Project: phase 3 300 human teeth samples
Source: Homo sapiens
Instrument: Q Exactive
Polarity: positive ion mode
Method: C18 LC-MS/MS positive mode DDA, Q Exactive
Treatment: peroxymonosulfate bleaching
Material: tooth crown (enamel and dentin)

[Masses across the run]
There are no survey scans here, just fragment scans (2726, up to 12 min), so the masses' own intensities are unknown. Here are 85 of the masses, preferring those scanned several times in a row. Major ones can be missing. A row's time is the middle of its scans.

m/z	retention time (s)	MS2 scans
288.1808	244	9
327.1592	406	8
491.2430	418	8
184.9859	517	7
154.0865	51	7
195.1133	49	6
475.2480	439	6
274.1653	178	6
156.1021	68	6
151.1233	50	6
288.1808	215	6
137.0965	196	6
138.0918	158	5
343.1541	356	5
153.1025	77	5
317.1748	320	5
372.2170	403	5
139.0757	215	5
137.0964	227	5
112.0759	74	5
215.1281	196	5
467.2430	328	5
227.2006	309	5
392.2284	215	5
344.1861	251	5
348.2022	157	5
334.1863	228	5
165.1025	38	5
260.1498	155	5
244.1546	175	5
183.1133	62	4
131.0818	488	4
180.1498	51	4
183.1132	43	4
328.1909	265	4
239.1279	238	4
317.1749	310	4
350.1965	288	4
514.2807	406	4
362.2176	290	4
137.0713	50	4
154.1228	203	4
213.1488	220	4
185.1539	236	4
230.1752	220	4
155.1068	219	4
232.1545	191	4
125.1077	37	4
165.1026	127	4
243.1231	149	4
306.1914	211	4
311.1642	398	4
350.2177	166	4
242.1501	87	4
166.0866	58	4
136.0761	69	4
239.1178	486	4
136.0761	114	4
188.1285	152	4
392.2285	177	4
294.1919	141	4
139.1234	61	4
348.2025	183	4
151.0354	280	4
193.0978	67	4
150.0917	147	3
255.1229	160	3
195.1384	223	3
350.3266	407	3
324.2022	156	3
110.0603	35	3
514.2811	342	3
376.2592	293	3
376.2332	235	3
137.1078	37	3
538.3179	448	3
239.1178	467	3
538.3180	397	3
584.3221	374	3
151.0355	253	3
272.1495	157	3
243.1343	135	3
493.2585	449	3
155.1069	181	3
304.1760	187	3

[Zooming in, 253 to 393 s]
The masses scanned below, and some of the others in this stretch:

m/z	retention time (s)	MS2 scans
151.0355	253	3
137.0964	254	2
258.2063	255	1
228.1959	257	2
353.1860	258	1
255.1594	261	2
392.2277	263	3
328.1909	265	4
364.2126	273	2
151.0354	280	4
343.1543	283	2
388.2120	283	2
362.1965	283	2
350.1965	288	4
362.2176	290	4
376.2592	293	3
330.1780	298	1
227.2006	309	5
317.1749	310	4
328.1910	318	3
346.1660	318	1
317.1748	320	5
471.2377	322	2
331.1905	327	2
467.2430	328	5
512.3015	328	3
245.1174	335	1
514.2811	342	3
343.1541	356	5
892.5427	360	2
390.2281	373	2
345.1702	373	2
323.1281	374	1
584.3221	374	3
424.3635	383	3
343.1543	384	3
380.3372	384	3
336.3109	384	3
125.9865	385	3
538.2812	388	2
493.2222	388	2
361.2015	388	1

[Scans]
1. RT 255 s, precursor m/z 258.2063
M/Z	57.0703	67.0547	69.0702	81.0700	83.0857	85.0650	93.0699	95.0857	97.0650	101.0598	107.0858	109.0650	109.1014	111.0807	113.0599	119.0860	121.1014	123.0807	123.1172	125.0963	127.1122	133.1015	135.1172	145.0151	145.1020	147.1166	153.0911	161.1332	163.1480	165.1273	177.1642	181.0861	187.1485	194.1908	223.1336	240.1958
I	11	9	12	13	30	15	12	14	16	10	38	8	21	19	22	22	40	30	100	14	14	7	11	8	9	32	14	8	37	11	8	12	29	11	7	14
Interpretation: Likely formula C14H24O3 ([M+NH4]+, ion C14H28NO3+).
Annotated peaks:
- 57.0703: C4H9+
- 67.0547: C5H7+
- 69.0702: C5H9+
- 81.0700: C6H9+
- 83.0857: C6H11+
- 85.0650: C5H9O+
- 93.0699: C7H9+
- 95.0857: C7H11+
- 97.0650: C6H9O+
- 101.0598: C5H9O2+
- 107.0858: C8H11+
- 109.0650: C7H9O+
- 109.1014: C8H13+
- 111.0807: C7H11O+
- 113.0599: C6H9O2+
- 119.0860: C9H11+
- 121.1014: C9H13+
- 123.1172: C9H15+
- 125.0963: C8H13O+
- 127.1122: C8H15O+
- 133.1015: C10H13+
- 135.1172: C10H15+
- 145.1020: C11H13+
- 147.1166: C11H15+
- 161.1332: C12H17+
- 163.1480: C12H19+
- 165.1273: C11H17O+
- 177.1642: C13H21+
- 187.1485: C14H19+
- 194.1908: C13H24N+ loss of CH2O2 + H2O
- 240.1958: C14H26NO2+ loss of H2O

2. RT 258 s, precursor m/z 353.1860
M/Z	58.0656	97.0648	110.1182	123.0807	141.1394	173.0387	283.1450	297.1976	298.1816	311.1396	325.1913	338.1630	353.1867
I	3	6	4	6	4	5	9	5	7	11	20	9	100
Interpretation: The ion is C21H25N2O3+.
Annotated peaks:
- 58.0656: C3H8N+
- 97.0648: C6H9O+
- 141.1394: C8H17N2+
- 283.1450: C17H19N2O2+ loss of C4H6O
- 297.1976: C19H25N2O+ loss of C2O2
- 298.1816: C19H24NO2+ loss of C2HNO
- 311.1396: C18H19N2O3+ loss of C3H6
- 325.1913: C20H25N2O2+ loss of CO
- 338.1630: C20H22N2O3+•
- 353.1867: C21H25N2O3+ (precursor)

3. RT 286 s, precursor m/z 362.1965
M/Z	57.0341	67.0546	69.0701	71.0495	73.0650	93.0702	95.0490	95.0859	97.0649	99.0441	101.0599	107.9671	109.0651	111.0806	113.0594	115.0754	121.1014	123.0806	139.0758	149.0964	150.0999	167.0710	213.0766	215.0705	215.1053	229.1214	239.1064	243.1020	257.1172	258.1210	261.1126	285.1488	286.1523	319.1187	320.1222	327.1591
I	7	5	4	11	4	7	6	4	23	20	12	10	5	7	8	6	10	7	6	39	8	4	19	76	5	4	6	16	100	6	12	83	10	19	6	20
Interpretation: Likely formula C20H24O5 ([M+NH4]+, ion C20H28NO5+).
Annotated peaks:
- 57.0341: C3H5O+
- 67.0546: C5H7+
- 69.0701: C5H9+
- 71.0495: C4H7O+
- 73.0650: C4H9O+
- 93.0702: C7H9+
- 95.0490: C6H7O+
- 95.0859: C7H11+
- 97.0649: C6H9O+
- 99.0441: C5H7O2+
- 101.0599: C5H9O2+
- 109.0651: C7H9O+
- 111.0806: C7H11O+
- 113.0594: C6H9O2+
- 115.0754: C6H11O2+
- 121.1014: C9H13+
- 139.0758: C8H11O2+
- 149.0964: C10H13O+
- 167.0710: C9H11O3+
- 213.0766: C10H13O5+
- 215.0705: C13H11O3+
- 243.1020: C15H15O3+
- 257.1172: C16H17O3+
- 261.1126: C15H17O4+
- 285.1488: C18H21O3+ loss of C2H7NO2
- 327.1591: C20H23O4+ loss of H2O + NH3

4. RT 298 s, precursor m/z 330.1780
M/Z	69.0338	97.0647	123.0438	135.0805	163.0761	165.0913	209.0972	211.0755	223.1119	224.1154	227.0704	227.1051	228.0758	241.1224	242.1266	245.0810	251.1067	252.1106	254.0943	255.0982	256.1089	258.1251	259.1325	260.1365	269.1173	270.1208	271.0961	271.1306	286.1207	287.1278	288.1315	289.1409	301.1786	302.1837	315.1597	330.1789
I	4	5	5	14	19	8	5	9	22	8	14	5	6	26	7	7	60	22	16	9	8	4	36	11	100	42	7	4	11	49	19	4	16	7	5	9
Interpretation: Likely formula C20H24O4 ([M+H]+, ion C20H25O4+). The selected precursor is its M+1 isotope peak.

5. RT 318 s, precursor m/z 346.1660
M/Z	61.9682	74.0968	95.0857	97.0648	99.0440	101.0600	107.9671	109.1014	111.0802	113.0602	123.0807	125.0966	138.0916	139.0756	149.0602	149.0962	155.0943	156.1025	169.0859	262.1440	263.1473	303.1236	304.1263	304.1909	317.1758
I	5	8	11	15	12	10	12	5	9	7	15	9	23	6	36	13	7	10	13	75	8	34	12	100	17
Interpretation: The ion is C19H24NO5+. This scan alone may not settle the call.
Annotated peaks:
- 95.0857: C7H11+
- 97.0648: C6H9O+
- 99.0440: C5H7O2+
- 101.0600: C5H9O2+
- 109.1014: C8H13+
- 111.0802: C7H11O+
- 113.0602: C6H9O2+
- 125.0966: C8H13O+
- 139.0756: C8H11O2+
- 149.0602: C9H9O2+
- 149.0962: C10H13O+
- 156.1025: C8H14NO2+
- 169.0859: C9H13O3+
- 262.1440: C15H20NO3+ loss of C4H4O2
- 303.1236: C17H19O5+ loss of C2H5N

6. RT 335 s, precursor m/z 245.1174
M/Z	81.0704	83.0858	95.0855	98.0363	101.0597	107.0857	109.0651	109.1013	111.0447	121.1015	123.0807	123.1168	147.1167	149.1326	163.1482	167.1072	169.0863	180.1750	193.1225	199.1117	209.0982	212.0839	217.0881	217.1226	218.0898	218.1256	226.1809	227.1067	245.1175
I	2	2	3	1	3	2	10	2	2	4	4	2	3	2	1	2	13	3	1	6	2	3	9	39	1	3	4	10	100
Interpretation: The ion is C15H17O3+.
Annotated peaks:
- 83.0858: C6H11+
- 95.0855: C7H11+
- 101.0597: C5H9O2+
- 107.0857: C8H11+
- 109.0651: C7H9O+
- 109.1013: C8H13+
- 111.0447: C6H7O2+
- 121.1015: C9H13+
- 147.1167: C11H15+ loss of C4H2O3
- 169.0863: C9H13O3+ loss of C6H4
- 199.1117: C14H15O+ loss of CH2O2
- 217.1226: C14H17O2+ loss of CO
- 227.1067: C15H15O2+ loss of H2O
- 245.1175: C15H17O3+ (precursor)

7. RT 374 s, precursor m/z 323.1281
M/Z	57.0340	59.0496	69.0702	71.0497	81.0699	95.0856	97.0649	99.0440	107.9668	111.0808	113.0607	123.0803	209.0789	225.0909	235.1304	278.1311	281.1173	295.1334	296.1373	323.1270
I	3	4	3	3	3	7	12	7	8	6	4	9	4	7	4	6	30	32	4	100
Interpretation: The ion is C20H19O4+.
Annotated peaks:
- 57.0340: C3H5O+
- 59.0496: C3H7O+
- 69.0702: C5H9+
- 71.0497: C4H7O+
- 81.0699: C6H9+
- 95.0856: C7H11+
- 97.0649: C6H9O+
- 99.0440: C5H7O2+
- 111.0808: C7H11O+
- 113.0607: C6H9O2+
- 225.0909: C15H13O2+ loss of C5H6O2
- 278.1311: C19H18O2+•
- 281.1173: C18H17O3+ loss of C2H2O
- 295.1334: C19H19O3+ loss of CO
- 323.1270: C20H19O4+ (precursor)

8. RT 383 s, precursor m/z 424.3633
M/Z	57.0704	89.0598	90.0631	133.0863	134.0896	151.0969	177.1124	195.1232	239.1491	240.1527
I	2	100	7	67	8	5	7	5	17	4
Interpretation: [M+NH4]+ of C22H46O6; probably Laureth-5, CCCCCCCCCCCCOCCOCCOCCOCCOCCO or a near isomer. Likely class: Organooxygen compounds.
Structure candidates for C22H46O6 [M+NH4]+, most likely first:
- Laureth-5, CCCCCCCCCCCCOCCOCCOCCOCCOCCO 0.49
- CCCCCCCCCCC(C)OCCOCCOCCOCCOCCO 0.17
- CCCCCCCCCC(CC)OCCOCCOCCOCCOCCO 0.09
- CCCCCCCC(CCCC)OCCOCCOCCOCCOCCO 0.04
- something else 0.21
Annotated peaks:
- 151.0969: C6H15O4+
- 195.1232: C8H19O5+
- 239.1491: C10H23O6+

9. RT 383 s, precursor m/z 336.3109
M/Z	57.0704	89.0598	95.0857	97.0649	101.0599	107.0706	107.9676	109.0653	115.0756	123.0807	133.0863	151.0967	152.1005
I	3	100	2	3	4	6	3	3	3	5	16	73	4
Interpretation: [M+NH4]+ of C18H38O4; probably Triethylene Glycol Monododecyl Ether, CCCCCCCCCCCCOCCOCCOCCO or a near isomer.
Annotated peaks:
- 101.0599: C5H9O2+
- 107.0706: C4H11O3+
- 151.0967: C6H15O4+

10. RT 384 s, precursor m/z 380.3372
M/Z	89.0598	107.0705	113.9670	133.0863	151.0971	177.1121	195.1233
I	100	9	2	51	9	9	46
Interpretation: [M+NH4]+ of C20H42O5; a weak lead is 3,6,9,12-Tetraoxatetracosan-1-ol, CCCCCCCCCCCCOCCOCCOCCOCCO or something close to it. Likely class: Organooxygen compounds.
Annotated peaks:
- 107.0705: C4H11O3+
- 151.0971: C6H15O4+
- 195.1233: C8H19O5+

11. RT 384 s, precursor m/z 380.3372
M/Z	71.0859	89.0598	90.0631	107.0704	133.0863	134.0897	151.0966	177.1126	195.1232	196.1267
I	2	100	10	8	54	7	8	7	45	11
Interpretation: [M+NH4]+ of C20H42O5; a weak lead is 3,6,9,12-Tetraoxatetracosan-1-ol, CCCCCCCCCCCCOCCOCCOCCOCCO or something close to it. Likely class: Organooxygen compounds.
Annotated peaks:
- 107.0704: C4H11O3+
- 151.0966: C6H15O4+
- 195.1232: C8H19O5+

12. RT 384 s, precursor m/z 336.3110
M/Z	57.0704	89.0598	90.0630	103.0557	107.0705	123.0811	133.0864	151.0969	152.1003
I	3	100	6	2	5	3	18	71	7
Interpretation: [M+NH4]+ of C18H38O4; probably Triethylene Glycol Monododecyl Ether, CCCCCCCCCCCCOCCOCCOCCO or a near isomer.
Annotated peaks:
- 107.0705: C4H11O3+
- 151.0969: C6H15O4+

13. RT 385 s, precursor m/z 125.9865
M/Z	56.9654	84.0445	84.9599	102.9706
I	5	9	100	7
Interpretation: Probably not a sample metabolite as such: calcium adduct ion, CaC3H4NO2+.

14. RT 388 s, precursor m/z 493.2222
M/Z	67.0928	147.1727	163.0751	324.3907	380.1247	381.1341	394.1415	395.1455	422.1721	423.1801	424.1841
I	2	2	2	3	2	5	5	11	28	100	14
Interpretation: Candidate ion formulas, none certain: C29H33O7+, score 0.77. Assuming C29H33O7+: assigned product ions: 423.1801 C25H27O6+, 381.1341 C22H21O6+.

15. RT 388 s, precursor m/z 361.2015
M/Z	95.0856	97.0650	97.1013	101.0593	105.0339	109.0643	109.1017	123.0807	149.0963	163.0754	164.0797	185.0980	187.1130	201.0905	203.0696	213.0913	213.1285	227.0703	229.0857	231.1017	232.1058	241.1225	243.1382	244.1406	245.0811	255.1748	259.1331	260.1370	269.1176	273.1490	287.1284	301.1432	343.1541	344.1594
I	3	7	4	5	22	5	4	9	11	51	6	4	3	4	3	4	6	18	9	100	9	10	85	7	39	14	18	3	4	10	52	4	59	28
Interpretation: Likely formula C21H28O5 ([M+H]+, ion C21H29O5+).
Annotated peaks:
- 97.0650: C6H9O+
- 101.0593: C5H9O2+
- 105.0339: C7H5O+
- 109.0643: C7H9O+
- 149.0963: C10H13O+
- 163.0754: C10H11O2+
- 201.0905: C13H13O2+
- 213.0913: C14H13O2+
- 213.1285: C15H17O+
- 229.0857: C14H13O3+
- 231.1017: C14H15O3+
- 241.1225: C16H17O2+
- 243.1382: C16H19O2+
- 245.0811: C14H13O4+
- 255.1748: C18H23O+
- 259.1331: C16H19O3+
- 273.1490: C17H21O3+ loss of C4H8O2
- 287.1284: C17H19O4+ loss of C4H10O

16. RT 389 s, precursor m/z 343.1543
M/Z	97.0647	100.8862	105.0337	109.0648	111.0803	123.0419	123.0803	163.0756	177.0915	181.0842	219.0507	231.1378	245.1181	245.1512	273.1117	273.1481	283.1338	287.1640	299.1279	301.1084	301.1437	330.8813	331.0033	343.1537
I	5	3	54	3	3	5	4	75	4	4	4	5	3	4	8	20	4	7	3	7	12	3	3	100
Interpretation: [M+H]+ of C20H22O5; probably Di(propylene glycol) dibenzoate, CC(COCC(C)OC(=O)c1ccccc1)OC(=O)c1ccccc1 or a near isomer.
Structure candidates for C20H22O5 [M+H]+, most likely first:
- Di(propylene glycol) dibenzoate, CC(COCC(C)OC(=O)c1ccccc1)OC(=O)c1ccccc1 0.42
- 2-(2-benzoyloxypropoxy)propyl benzoate, CC(COC(=O)c1ccccc1)OCC(C)OC(=O)c1ccccc1 0.19
- 3-(3-benzoyloxypropoxy)propyl benzoate, O=C(OCCCOCCCOC(=O)c1ccccc1)c1ccccc1 0.09
- 2-(1-benzoyloxypropan-2-yloxy)propyl benzoate, CC(COC(=O)c1ccccc1)OC(C)COC(=O)c1ccccc1 0.05
- 3-(2-benzoyloxypropoxy)propyl benzoate, CC(COCCCOC(=O)c1ccccc1)OC(=O)c1ccccc1 0.03
- something else 0.22
Annotated peaks:
- 97.0647: C6H9O+
- 105.0337: C7H5O+
- 111.0803: C7H11O+
- 163.0756: C10H11O2+
- 177.0915: C11H13O2+
- 231.1378: C15H19O2+
- 245.1181: C15H17O3+ loss of C5H6O2
- 283.1338: C18H19O3+ loss of C2H4O2
- 287.1640: C18H23O3+ loss of C2O2
- 299.1279: C18H19O4+ loss of C2H4O
- 301.1084: C17H17O5+ loss of C3H6
- 301.1437: C18H21O4+ loss of C2H2O
- 343.1537: C20H23O5+ (precursor)

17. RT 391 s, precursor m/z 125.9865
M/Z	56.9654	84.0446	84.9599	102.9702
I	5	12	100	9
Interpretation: Probably not a sample metabolite as such: calcium adduct ion, CaC3H4NO2+.

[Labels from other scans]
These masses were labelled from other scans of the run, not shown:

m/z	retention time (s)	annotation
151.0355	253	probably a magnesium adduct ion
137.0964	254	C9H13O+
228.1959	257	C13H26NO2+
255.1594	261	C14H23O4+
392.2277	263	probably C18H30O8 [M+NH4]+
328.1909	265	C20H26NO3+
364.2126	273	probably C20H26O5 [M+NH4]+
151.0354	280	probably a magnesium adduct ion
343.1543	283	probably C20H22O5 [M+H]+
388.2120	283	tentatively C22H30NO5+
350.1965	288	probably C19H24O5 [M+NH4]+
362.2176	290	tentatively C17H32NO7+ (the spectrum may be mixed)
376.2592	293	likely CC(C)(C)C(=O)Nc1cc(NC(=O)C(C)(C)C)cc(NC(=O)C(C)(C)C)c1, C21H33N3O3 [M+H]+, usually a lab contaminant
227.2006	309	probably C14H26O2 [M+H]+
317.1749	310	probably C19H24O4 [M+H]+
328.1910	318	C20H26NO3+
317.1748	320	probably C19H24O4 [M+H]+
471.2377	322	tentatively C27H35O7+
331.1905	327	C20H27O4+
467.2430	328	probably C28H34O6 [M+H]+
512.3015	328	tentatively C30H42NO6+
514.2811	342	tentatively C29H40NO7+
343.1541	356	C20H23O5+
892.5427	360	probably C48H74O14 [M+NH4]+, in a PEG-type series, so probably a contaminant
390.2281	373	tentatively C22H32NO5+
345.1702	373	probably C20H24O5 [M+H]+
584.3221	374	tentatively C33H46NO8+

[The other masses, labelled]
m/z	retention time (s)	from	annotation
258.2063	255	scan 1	probably C14H24O3 [M+NH4]+
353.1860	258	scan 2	C21H25N2O3+
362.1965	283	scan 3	probably C20H24O5 [M+NH4]+
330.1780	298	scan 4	perhaps an isotope peak of C20H25O4+
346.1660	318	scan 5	probably C19H24NO5+
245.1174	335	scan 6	C15H17O3+
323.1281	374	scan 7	C20H19O4+
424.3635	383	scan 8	likely Laureth-5 or an isomer, C22H46O6 [M+NH4]+, usually a lab contaminant
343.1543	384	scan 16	likely Di(propylene glycol) dibenzoate or an isomer, C20H22O5 [M+H]+, usually a lab contaminant
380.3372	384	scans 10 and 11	tentatively 3,6,9,12-Tetraoxatetracosan-1-ol or an isomer, C20H42O5 [M+NH4]+, usually a lab contaminant
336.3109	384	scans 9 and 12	likely Triethylene Glycol Monododecyl Ether or an isomer, C18H38O4 [M+NH4]+, usually a lab contaminant
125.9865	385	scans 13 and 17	probably a calcium adduct ion
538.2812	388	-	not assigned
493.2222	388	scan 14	not assigned
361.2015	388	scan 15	probably C21H28O5 [M+H]+